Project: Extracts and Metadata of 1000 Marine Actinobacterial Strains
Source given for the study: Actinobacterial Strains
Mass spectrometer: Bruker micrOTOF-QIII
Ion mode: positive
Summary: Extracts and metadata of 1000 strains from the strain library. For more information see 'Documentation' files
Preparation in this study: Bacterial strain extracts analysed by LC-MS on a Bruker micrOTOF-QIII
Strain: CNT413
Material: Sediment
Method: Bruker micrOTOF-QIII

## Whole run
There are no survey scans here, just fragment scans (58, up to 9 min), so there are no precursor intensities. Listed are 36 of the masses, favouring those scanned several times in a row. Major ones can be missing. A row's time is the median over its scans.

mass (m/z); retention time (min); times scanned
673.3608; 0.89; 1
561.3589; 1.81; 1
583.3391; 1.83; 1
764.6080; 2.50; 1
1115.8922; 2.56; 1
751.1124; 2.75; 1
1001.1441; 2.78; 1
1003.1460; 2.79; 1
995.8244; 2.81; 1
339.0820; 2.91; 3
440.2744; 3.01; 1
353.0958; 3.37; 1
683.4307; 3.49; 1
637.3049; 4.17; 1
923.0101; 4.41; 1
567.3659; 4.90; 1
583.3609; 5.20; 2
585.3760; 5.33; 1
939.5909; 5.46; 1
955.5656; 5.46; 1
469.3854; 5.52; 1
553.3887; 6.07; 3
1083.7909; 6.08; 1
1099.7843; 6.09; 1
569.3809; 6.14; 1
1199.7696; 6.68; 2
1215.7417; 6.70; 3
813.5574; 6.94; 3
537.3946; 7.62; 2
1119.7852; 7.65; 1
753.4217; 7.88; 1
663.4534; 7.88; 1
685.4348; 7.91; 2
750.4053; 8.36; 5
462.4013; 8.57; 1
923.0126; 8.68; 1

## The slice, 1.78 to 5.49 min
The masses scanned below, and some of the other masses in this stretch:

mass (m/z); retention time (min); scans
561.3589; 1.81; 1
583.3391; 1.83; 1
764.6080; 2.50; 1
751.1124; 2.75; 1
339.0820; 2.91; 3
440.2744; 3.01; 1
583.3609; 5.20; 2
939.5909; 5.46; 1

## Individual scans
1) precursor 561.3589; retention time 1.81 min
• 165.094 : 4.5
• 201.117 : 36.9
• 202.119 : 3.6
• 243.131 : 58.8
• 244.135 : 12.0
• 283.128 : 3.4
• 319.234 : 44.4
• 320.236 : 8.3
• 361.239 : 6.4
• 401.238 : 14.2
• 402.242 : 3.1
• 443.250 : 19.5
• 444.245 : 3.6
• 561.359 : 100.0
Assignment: Tentatively deferoxamine, CC(=O)N(O)CCCCCNC(=O)CCC(=O)N(O)CCCCCNC(=O)CCC(=O)N(O)CCCCCN (C25H48N6O8, [M+H]+). Confidence 0.55.
Chance of each structure for C25H48N6O8 [M+H]+: deferoxamine, CC(=O)N(O)CCCCCNC(=O)CCC(=O)N(O)CCCCCNC(=O)CCC(=O)N(O)CCCCCN, p=0.55; CC(=O)N(O)CCCCCNC(=O)CCC(=O)N(O)CCCCCN(CCCCCN)C(=O)CCC(=O)NO, p=0.04; CC(=O)N(O)CCCCCNC(=O)CCC(=O)N(O)CCCCCN(O)C(=O)CCC(=O)NCCCCCN, p=0.03; other, p=0.38
Peak formulas, by exact mass: 243.131 = C6H19N4O6+; 319.234 = C14H31N4O4+; 443.250 = C20H35N4O7+; 444.245 = C19H34N5O7+; 561.359 = precursor

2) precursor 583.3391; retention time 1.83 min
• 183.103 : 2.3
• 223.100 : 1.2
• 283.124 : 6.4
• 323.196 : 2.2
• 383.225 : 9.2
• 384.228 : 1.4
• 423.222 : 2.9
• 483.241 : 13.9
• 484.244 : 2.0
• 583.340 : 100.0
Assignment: Appears at about the same time as scan 1, and the two masses fit one molecule, C25H48N6O8, as [M+H]+ there and [M+Na]+ here. Tentatively deferoxamine, CC(=O)N(O)CCCCCNC(=O)CCC(=O)N(O)CCCCCNC(=O)CCC(=O)N(O)CCCCCN (C25H48N6O8, [M+Na]+). Confidence 0.54. Class: Fatty Acyls.
Chance of each structure for C25H48N6O8 [M+Na]+: deferoxamine, CC(=O)N(O)CCCCCNC(=O)CCC(=O)N(O)CCCCCNC(=O)CCC(=O)N(O)CCCCCN, p=0.54; other, p=0.46
Peak formulas, by exact mass: 183.103 = C10H15O3+; 483.241 = C20H36N4NaO8+; 583.340 = precursor

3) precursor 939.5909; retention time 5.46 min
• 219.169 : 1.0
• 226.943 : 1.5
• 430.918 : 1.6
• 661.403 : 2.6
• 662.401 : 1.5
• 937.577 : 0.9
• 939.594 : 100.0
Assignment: [M+Na]+ of C56H84O10, probably CC(C)(C)c1cc(CCC(=O)OCC(CO)(COC(=O)CCc2cc(C(C)(C)C)c(O)c(C(C)(C)C)c2)COC(=O)CCc2cc(C(C)(C)C)c(O)c(C(C)(C)C)c2)cc(C(C)(C)C)c1O. Confidence 0.72.
Chance of each structure for C56H84O10 [M+Na]+: CC(C)(C)c1cc(CCC(=O)OCC(CO)(COC(=O)CCc2cc(C(C)(C)C)c(O)c(C(C)(C)C)c2)COC(=O)CCc2cc(C(C)(C)C)c(O)c(C(C)(C)C)c2)cc(C(C)(C)C)c1O, p=0.72; other, p=0.28

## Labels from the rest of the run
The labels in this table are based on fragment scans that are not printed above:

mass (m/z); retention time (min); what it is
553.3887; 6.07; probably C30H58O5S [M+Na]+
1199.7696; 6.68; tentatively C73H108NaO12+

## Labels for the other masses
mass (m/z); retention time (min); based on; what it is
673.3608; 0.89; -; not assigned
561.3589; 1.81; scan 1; tentatively deferoxamine, C25H48N6O8 [M+H]+
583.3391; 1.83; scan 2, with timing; probably [M+Na]+ of the molecule that gives 561.3589 (tentatively deferoxamine)
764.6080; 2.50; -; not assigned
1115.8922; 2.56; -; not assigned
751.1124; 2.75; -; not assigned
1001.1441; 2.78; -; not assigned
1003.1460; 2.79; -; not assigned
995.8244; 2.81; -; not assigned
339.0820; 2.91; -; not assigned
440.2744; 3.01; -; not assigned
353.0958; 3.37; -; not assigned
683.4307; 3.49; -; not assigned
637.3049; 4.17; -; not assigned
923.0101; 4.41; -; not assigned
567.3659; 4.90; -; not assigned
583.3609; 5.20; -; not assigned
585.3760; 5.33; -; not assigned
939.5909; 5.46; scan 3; likely CC(C)(C)c1cc(CCC(=O)OCC(CO)(COC(=O)CCc2cc(C(C)(C)C)c(O)c(C(C)(C)C)c2)COC(=O)CCc2cc(C(C)(C)C)c(O)c(C(C)(C)C)c2)cc(C(C)(C)C)c1O, C56H84O10 [M+Na]+, usually a lab contaminant
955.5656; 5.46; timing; probably [M+K]+ of the molecule that gives 939.5909 (C56H84O10), usually a lab contaminant
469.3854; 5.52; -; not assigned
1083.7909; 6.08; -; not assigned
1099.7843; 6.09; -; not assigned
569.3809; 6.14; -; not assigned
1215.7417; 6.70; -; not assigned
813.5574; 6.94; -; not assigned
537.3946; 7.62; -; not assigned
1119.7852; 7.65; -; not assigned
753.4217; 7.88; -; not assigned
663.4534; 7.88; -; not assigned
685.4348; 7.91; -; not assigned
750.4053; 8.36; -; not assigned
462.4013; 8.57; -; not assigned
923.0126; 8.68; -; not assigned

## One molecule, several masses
- At 1.81 min, 2 masses probably come from one molecule, tentatively deferoxamine (C25H48N6O8): 561.3589 [M+H]+ and 583.3391 [M+Na]+.
- At 5.46 min, 2 masses probably come from one molecule, likely CC(C)(C)c1cc(CCC(=O)OCC(CO)(COC(=O)CCc2cc(C(C)(C)C)c(O)c(C(C)(C)C)c2)COC(=O)CCc2cc(C(C)(C)C)c(O)c(C(C)(C)C)c2)cc(C(C)(C)C)c1O (C56H84O10), usually a lab contaminant: 939.5909 [M+Na]+ and 955.5656 [M+K]+.